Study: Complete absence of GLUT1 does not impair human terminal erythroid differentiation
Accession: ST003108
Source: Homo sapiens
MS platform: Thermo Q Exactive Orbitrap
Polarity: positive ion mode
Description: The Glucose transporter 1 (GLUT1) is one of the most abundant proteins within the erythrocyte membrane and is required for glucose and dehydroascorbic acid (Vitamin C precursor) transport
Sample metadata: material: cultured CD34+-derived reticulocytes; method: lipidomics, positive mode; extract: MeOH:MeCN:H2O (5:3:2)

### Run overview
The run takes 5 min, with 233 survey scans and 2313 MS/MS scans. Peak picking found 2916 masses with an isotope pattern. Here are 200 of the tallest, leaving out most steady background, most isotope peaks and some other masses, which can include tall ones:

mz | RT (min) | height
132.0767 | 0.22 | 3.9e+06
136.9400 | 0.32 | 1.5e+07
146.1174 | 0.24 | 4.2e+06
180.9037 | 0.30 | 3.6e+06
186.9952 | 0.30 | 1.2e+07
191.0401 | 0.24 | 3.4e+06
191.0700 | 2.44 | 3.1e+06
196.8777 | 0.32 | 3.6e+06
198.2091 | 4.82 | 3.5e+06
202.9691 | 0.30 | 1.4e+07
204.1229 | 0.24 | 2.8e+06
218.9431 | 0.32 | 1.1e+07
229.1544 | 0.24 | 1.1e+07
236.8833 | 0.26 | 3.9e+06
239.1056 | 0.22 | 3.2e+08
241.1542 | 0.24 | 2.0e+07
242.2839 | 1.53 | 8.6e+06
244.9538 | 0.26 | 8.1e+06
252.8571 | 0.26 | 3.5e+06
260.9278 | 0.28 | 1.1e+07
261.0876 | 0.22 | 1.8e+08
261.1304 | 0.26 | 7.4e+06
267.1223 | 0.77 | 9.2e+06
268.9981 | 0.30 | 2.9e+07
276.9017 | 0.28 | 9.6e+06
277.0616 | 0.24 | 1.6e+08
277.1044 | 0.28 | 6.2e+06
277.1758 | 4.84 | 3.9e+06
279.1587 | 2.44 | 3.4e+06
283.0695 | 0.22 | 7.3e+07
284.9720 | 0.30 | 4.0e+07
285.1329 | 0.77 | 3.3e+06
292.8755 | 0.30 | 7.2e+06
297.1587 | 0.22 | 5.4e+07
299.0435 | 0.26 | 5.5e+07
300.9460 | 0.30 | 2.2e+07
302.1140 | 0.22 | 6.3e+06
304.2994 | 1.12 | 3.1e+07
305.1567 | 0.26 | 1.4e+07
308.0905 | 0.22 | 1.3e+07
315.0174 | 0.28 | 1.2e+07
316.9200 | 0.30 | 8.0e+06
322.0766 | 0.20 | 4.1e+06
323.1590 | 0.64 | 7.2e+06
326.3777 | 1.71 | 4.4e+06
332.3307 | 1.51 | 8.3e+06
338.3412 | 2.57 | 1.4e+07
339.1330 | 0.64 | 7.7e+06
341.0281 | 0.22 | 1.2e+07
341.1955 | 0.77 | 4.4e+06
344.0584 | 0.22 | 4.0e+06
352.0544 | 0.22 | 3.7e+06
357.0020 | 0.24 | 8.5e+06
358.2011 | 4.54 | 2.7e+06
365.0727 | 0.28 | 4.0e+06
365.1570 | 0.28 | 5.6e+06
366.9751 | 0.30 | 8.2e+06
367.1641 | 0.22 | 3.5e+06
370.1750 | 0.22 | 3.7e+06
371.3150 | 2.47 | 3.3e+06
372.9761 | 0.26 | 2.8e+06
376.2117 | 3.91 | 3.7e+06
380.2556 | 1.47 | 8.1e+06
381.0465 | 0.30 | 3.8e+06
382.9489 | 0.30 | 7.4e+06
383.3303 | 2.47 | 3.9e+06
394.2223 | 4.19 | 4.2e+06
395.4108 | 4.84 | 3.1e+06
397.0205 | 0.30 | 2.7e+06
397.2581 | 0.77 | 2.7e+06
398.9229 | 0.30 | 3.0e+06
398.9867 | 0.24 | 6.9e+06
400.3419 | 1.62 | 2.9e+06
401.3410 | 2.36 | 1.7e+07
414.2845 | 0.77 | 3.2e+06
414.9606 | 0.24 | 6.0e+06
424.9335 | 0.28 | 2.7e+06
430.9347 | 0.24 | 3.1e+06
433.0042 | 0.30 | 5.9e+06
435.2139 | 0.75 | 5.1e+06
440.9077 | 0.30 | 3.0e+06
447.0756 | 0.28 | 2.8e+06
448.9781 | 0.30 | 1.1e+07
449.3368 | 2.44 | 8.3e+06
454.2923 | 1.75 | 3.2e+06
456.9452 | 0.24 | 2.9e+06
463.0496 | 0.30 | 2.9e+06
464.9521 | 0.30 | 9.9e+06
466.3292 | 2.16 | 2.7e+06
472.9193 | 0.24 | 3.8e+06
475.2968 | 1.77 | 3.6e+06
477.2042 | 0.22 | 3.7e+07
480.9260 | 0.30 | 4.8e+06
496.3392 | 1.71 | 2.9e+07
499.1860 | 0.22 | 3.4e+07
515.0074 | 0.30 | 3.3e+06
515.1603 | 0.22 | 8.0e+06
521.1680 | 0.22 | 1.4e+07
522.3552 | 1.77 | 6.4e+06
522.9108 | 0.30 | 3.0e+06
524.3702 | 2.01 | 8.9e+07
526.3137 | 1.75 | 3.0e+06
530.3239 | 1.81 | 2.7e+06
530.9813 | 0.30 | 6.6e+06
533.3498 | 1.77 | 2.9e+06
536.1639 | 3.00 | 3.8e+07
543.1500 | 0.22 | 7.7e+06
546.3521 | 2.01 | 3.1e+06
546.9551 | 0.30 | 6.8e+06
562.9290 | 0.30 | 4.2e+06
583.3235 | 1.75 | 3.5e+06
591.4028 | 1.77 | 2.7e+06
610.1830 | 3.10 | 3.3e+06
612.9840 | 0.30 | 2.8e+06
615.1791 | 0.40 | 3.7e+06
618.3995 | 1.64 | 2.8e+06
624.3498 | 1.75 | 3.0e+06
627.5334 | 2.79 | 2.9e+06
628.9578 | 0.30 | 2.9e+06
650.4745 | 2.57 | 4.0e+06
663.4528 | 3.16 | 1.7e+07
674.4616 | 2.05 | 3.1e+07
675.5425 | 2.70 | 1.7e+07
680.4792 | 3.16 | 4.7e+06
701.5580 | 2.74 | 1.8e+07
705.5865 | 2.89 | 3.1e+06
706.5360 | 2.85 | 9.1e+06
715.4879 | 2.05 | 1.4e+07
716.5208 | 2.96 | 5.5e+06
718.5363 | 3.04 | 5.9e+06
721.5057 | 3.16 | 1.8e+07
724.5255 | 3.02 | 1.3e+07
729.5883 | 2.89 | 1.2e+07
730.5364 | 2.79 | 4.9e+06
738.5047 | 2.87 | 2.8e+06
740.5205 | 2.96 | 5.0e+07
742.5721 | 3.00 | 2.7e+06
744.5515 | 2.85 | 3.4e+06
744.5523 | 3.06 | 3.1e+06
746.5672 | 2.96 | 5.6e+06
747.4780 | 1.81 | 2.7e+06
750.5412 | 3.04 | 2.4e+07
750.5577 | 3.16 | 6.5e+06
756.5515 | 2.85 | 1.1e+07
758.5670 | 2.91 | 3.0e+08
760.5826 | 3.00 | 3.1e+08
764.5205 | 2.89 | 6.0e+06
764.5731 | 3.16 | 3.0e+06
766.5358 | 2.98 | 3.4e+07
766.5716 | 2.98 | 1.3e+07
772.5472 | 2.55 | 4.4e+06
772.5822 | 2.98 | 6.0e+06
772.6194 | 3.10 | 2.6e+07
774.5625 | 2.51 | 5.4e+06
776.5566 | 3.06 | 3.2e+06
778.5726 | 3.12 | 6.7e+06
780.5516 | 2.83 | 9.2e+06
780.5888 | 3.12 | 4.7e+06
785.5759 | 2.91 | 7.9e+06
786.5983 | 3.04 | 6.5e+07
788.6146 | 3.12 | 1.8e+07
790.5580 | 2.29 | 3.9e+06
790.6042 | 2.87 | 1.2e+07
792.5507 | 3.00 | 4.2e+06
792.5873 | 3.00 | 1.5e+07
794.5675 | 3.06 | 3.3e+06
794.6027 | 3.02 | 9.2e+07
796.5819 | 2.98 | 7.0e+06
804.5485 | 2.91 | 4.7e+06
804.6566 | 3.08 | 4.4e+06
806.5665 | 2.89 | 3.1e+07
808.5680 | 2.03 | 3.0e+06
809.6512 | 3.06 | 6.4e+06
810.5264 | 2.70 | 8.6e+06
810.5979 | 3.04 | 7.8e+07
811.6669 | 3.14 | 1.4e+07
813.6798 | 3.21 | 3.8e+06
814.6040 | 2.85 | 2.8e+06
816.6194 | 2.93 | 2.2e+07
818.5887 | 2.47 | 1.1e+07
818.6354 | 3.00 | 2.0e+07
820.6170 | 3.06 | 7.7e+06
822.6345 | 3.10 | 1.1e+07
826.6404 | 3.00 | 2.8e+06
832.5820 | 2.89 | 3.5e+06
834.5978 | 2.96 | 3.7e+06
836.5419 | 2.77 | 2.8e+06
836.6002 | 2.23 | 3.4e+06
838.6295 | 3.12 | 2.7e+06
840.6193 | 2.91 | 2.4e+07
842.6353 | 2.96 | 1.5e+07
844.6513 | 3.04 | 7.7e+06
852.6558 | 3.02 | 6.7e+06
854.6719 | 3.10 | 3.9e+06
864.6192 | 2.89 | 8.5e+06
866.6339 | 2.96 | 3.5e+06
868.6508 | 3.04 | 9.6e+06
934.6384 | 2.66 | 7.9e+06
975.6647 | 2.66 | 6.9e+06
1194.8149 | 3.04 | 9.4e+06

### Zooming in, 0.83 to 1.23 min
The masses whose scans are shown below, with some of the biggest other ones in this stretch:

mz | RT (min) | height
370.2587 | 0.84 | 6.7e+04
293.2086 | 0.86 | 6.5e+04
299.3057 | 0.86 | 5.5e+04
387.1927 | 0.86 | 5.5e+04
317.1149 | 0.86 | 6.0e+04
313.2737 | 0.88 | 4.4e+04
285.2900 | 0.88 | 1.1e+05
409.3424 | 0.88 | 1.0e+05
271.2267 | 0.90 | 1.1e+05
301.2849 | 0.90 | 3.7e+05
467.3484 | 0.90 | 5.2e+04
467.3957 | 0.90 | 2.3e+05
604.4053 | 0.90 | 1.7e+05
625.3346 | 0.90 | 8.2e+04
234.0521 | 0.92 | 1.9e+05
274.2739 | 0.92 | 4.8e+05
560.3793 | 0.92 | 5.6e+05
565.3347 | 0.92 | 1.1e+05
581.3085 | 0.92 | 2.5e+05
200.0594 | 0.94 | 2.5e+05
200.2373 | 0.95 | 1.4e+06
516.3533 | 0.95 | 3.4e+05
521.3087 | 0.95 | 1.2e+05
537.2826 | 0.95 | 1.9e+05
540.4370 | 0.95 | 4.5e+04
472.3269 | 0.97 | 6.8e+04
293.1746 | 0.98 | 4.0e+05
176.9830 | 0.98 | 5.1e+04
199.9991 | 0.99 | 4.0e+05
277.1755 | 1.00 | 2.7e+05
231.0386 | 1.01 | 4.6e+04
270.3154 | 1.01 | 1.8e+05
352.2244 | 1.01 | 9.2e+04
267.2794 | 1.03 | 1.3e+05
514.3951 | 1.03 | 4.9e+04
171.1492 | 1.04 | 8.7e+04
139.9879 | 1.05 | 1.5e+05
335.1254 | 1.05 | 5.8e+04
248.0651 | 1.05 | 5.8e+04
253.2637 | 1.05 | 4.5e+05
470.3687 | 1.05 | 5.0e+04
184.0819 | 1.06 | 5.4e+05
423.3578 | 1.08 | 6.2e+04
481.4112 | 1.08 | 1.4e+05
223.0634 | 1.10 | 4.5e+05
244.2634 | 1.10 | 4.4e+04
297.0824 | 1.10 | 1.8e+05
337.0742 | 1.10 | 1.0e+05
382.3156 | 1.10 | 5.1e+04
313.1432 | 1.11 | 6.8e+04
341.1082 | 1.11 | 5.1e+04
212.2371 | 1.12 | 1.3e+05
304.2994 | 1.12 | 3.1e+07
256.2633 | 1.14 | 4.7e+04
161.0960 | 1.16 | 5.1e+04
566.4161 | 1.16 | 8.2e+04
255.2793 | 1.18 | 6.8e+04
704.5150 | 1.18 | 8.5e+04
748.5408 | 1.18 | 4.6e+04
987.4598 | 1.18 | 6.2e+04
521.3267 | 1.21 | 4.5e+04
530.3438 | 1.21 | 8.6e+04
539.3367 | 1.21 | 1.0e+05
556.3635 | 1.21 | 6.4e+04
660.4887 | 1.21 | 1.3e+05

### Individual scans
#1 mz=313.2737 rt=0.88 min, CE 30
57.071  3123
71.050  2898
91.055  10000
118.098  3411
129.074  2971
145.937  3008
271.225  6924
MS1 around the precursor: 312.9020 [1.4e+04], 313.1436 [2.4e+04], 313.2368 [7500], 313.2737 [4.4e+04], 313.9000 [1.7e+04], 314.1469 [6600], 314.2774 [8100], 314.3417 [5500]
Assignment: Fragments: 91.055 C7H7+, 71.050 C4H7O+, 57.071 C4H9+. Tentative composition C19H37O3+. Confidence 0.68. The spectrum may be mixed.
Ranked candidates for C19H36O3 [M+H]+:
  Methyl 10-oxooctadecanoate, CCCCCCCCC(=O)CCCCCCCCC(=O)OC (0.17)
  Octadecanoic acid, 8-oxo-, methyl ester, CCCCCCCCCCC(=O)CCCCCCC(=O)OC (0.04)
  other (0.79)

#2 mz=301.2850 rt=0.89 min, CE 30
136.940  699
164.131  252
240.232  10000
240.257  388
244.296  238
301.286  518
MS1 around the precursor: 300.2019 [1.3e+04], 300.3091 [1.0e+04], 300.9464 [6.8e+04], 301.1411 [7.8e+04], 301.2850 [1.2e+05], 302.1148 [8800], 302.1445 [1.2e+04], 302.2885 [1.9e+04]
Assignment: Tentative composition C17H37N2O2+. Confidence 0.62. The spectrum may be mixed.
Ranked candidates for C17H36N2O2 [M+H]+:
  lauramidopropyl dimethylamine oxide, CCCCCCCCCCCC(=O)NCCC[N+](C)(C)[O-] (0.48)
  other (0.52)

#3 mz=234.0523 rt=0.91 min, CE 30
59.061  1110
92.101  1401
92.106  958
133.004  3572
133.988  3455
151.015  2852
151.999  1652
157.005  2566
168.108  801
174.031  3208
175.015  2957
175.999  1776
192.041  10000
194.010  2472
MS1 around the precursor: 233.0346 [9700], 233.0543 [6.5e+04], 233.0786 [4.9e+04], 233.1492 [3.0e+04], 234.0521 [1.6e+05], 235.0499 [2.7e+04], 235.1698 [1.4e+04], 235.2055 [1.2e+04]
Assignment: Mass differences fit C2H2O to 192.041, C2H4O2 to 174.031.

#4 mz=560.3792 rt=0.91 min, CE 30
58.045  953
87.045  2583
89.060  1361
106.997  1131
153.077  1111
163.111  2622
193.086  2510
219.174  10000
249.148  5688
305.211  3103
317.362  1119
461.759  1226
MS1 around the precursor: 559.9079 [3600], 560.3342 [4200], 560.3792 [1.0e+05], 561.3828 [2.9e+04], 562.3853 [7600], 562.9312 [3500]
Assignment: No annotation.

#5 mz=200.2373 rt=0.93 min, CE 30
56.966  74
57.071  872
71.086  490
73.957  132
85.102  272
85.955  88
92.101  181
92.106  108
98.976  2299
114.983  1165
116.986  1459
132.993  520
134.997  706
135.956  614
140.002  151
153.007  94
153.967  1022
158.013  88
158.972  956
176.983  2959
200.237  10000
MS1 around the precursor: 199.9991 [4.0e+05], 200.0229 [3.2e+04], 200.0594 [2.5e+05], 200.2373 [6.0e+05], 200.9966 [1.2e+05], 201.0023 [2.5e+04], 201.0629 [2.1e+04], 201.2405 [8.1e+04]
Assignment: Peaks explained: 85.102 C6H13+, 71.086 C5H11+, 57.071 C4H9+. Tentative composition C13H30N+. The spectrum may be mixed.

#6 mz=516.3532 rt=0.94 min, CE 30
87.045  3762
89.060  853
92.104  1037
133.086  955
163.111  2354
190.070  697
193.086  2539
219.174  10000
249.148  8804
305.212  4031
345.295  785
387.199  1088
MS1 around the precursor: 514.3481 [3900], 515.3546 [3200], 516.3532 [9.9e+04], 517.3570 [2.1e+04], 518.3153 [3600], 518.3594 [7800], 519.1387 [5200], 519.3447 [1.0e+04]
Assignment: No confident match or formula.

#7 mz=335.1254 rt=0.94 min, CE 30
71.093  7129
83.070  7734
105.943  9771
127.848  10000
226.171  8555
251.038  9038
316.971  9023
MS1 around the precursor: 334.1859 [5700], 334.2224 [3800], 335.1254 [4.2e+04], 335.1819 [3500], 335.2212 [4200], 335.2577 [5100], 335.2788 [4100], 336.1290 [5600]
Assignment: Tentative composition C19H20NaO4+. This ion alone may not settle the call. Much of the strong signal is not assigned to this ion.

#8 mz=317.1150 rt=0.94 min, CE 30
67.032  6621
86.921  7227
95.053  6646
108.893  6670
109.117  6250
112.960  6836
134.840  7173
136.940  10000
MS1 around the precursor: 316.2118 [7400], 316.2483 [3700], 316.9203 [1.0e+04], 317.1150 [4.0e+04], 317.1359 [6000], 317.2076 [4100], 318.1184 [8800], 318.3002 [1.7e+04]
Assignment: The ion is C16H22KO4+. This ion alone may not settle the call. Much of the strong signal is not assigned to this ion.

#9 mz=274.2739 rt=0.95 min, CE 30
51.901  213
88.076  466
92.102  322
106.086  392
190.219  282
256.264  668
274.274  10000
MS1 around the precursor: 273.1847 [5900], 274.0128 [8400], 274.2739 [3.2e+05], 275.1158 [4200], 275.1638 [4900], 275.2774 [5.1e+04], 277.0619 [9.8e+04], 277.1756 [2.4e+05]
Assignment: Mass differences fit H2O to 256.264. Fragments: 256.264 C16H34NO+, 88.076 C4H10NO+. Tentatively Lauryldiethanolamine, CCCCCCCCCCCCN(CCO)CCO or a related isomer (C16H35NO2, [M+H]+). Confidence 0.64.

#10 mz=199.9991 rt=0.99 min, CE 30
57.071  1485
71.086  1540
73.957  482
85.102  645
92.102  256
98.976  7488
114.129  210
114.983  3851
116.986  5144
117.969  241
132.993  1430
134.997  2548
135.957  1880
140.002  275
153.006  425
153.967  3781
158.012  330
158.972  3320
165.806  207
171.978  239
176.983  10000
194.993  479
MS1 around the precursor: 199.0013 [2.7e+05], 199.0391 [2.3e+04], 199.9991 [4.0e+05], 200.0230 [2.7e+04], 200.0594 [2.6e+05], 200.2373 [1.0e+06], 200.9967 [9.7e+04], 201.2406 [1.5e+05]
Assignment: Reads as inorganic or metal-containing ion. Confidence 0.80. The spectrum may be mixed.

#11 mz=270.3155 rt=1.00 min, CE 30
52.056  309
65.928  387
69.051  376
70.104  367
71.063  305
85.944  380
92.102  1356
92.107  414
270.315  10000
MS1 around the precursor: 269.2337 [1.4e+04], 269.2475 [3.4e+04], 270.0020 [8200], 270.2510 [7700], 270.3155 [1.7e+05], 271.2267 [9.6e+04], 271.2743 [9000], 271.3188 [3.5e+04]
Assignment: Tentative composition C18H40N+.

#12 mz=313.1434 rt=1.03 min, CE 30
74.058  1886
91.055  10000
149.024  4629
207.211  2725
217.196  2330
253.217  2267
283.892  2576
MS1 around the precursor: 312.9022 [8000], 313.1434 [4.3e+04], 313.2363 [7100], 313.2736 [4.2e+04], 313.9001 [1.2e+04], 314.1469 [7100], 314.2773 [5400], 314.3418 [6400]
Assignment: Peaks explained: 149.024 C8H5O3+, 91.055 C7H7+. Tentatively Benzyl butyl phthalate, CCCCOC(=O)c1ccccc1C(=O)OCc1ccccc1 or a related isomer (C19H20O4, [M+H]+). Confidence 0.66. The spectrum may be mixed.

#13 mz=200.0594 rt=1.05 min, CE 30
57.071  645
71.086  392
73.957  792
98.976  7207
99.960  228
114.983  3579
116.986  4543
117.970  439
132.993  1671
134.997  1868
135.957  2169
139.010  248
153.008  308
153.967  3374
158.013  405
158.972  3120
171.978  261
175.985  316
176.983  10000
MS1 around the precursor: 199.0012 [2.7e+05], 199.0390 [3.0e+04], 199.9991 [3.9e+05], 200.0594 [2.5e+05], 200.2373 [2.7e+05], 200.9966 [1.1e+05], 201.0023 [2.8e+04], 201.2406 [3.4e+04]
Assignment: Likely calcium adduct ion: CaC8H13N2Na+. Confidence 0.72. The spectrum may be mixed.

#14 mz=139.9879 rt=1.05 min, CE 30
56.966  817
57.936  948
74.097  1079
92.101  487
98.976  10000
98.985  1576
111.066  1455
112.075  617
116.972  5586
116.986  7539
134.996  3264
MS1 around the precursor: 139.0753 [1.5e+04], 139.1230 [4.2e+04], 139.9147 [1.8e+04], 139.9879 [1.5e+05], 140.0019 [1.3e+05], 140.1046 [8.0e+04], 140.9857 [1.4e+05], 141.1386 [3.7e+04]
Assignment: Reads as inorganic or metal-containing ion. Confidence 0.80. The spectrum may be mixed.

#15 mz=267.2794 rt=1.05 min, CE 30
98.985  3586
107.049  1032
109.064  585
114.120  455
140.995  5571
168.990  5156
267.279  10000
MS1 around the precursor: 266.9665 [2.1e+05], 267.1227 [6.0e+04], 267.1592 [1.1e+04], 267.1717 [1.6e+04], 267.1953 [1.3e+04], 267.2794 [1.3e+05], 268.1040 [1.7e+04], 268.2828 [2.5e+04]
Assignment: Tentative composition C17H35N2+. This ion alone may not settle the call. Much of the strong signal is not assigned to this ion. The spectrum may be mixed.

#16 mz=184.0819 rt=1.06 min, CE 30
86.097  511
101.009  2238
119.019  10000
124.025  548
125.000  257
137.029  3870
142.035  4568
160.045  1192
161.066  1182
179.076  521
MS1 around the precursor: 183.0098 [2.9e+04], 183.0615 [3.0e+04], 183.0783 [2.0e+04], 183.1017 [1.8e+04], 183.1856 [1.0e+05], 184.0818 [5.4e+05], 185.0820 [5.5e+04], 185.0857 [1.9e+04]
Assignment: Likely magnesium adduct ion: MgC7H14NO3+. Confidence 0.67.

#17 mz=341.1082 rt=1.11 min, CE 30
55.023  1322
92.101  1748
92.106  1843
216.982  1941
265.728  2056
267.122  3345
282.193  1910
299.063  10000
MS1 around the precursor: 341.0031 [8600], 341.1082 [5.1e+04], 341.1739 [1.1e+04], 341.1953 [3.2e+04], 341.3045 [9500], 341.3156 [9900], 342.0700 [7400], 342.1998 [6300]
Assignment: Reads as siloxane background ion. This scan alone may not settle the call. Confidence 0.93. The spectrum may be mixed.

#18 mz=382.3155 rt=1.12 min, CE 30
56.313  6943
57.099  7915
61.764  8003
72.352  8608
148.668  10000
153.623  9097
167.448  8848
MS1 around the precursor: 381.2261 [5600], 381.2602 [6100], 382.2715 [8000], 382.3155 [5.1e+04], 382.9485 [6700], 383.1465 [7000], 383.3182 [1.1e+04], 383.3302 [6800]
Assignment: The ion is C19H44NO6+. This scan alone may not settle the call. Much of the strong signal is not assigned to this ion.

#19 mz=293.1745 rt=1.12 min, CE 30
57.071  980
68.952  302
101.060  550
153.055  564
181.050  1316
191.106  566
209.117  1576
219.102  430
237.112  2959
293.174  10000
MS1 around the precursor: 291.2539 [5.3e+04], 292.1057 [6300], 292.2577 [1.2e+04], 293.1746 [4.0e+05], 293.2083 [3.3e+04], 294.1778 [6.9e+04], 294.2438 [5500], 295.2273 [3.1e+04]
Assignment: Mass differences fit C4H8 to 237.112. Tentative composition C17H25O4+. This scan alone may not settle the call. Confidence 0.80.

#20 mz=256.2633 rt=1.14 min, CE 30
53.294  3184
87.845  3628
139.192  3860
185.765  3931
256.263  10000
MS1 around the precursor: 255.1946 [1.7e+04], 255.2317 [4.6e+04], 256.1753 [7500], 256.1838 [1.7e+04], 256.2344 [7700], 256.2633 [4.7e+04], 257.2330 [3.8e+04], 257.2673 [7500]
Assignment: Tentative composition C16H34NO+. This ion alone may not settle the call.

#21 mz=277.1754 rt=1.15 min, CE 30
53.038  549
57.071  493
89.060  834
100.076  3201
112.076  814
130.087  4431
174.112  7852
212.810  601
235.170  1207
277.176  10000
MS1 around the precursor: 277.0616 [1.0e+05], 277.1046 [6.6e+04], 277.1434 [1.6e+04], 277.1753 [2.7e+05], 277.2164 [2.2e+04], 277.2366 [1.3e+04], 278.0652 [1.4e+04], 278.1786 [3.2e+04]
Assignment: Peaks explained: 174.112 C8H16NO3+, 130.087 C6H12NO2+, 100.076 C5H10NO+. Tentative composition C12H25N2O5+. Confidence 0.81.

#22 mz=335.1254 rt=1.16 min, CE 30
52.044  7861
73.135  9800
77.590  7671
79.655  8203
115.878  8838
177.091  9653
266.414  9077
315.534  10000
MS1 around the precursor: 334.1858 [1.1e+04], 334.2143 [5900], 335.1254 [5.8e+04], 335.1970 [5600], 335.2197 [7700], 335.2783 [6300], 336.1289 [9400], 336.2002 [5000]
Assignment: The ion is C19H20NaO4+. This ion alone may not settle the call. Much of the strong signal is not assigned to this ion.

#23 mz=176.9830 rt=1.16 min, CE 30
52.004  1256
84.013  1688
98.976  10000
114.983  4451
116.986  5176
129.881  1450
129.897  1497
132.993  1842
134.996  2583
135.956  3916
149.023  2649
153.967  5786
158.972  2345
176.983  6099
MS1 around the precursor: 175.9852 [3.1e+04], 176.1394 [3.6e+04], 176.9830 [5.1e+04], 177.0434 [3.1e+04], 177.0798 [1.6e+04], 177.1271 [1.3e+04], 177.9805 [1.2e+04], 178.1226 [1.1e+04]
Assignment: Reads as inorganic or metal-containing ion. Confidence 0.80. The spectrum may be mixed.

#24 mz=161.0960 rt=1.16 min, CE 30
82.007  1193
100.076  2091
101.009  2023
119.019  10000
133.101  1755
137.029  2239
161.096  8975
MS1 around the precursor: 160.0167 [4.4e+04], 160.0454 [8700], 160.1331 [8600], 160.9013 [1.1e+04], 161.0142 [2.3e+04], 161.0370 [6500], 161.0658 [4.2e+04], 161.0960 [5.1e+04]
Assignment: Unassigned. The spectrum may be mixed.

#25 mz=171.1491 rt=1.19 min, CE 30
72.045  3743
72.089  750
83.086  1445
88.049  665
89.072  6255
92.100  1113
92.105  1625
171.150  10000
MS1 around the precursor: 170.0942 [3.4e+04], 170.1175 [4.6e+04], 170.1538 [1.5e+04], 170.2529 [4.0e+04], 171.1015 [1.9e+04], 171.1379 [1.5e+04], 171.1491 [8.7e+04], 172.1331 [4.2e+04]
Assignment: Assigned ions: 89.072 C3H9N2O+, 72.045 C3H6NO+. C9H19N2O+; most likely C9H18N2O as [M+H]+. No structure assigned. Confidence 0.87.
Ranked candidates for C9H18N2O [M+H]+:
  3-Cyclohexyl-1,1-dimethylurea, CN(C)C(=O)NC1CCCCC1 (0.13)
  other (0.87)

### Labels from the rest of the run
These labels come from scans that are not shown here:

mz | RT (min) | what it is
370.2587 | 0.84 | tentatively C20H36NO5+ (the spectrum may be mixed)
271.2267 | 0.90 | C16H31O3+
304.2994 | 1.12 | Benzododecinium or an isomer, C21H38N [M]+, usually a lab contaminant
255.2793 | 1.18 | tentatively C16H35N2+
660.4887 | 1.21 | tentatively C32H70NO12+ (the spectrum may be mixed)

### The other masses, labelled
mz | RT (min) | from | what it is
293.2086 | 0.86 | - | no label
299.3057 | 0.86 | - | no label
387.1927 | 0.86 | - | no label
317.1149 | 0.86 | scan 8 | probably C16H22KO4+ (the spectrum may be mixed)
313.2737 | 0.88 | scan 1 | tentatively C19H37O3+ (the spectrum may be mixed)
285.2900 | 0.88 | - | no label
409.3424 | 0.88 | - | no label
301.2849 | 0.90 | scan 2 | tentatively C17H37N2O2+ (the spectrum may be mixed)
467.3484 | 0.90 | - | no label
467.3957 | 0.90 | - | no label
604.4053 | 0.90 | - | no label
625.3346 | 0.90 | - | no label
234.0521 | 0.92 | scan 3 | no label
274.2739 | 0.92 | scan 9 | tentatively Lauryldiethanolamine or an isomer, C16H35NO2 [M+H]+, usually a lab contaminant
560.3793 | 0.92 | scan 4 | no label
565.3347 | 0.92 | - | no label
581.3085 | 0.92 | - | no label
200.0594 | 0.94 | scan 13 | probably a calcium adduct ion
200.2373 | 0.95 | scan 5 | tentatively C13H30N+ (the spectrum may be mixed)
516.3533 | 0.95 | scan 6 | no label
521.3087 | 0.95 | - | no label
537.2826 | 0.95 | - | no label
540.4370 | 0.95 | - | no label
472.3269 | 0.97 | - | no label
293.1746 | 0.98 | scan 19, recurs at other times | tentatively C17H25O4+ (perhaps background, or a peak's tail)
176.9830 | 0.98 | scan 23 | probably an inorganic or metal-containing ion
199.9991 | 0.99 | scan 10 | probably an inorganic or metal-containing ion
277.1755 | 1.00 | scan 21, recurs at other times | tentatively C12H25N2O5+ (perhaps background, or a peak's tail)
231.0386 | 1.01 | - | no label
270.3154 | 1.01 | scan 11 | tentatively C18H40N+
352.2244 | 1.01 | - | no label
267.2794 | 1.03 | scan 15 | tentatively C17H35N2+ (the spectrum may be mixed)
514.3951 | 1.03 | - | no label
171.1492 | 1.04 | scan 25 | probably C9H18N2O [M+H]+
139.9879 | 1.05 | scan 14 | probably an inorganic or metal-containing ion
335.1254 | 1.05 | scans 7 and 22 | tentatively C19H20NaO4+ (the spectrum may be mixed)
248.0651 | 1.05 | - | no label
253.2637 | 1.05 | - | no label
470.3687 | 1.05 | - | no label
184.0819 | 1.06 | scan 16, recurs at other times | probably a magnesium adduct ion (perhaps background, or a peak's tail)
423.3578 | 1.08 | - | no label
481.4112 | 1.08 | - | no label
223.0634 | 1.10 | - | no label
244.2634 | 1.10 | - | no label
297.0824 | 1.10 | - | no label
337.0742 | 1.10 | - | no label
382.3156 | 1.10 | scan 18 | probably C19H44NO6+ (the spectrum may be mixed)
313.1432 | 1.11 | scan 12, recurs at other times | tentatively Benzyl butyl phthalate or an isomer, C19H20O4 [M+H]+ (the spectrum may be mixed), usually a lab contaminant (perhaps background, or a peak's tail)
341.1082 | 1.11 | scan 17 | probably a siloxane background ion
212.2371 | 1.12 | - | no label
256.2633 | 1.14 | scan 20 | tentatively C16H34NO+
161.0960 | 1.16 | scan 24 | no label
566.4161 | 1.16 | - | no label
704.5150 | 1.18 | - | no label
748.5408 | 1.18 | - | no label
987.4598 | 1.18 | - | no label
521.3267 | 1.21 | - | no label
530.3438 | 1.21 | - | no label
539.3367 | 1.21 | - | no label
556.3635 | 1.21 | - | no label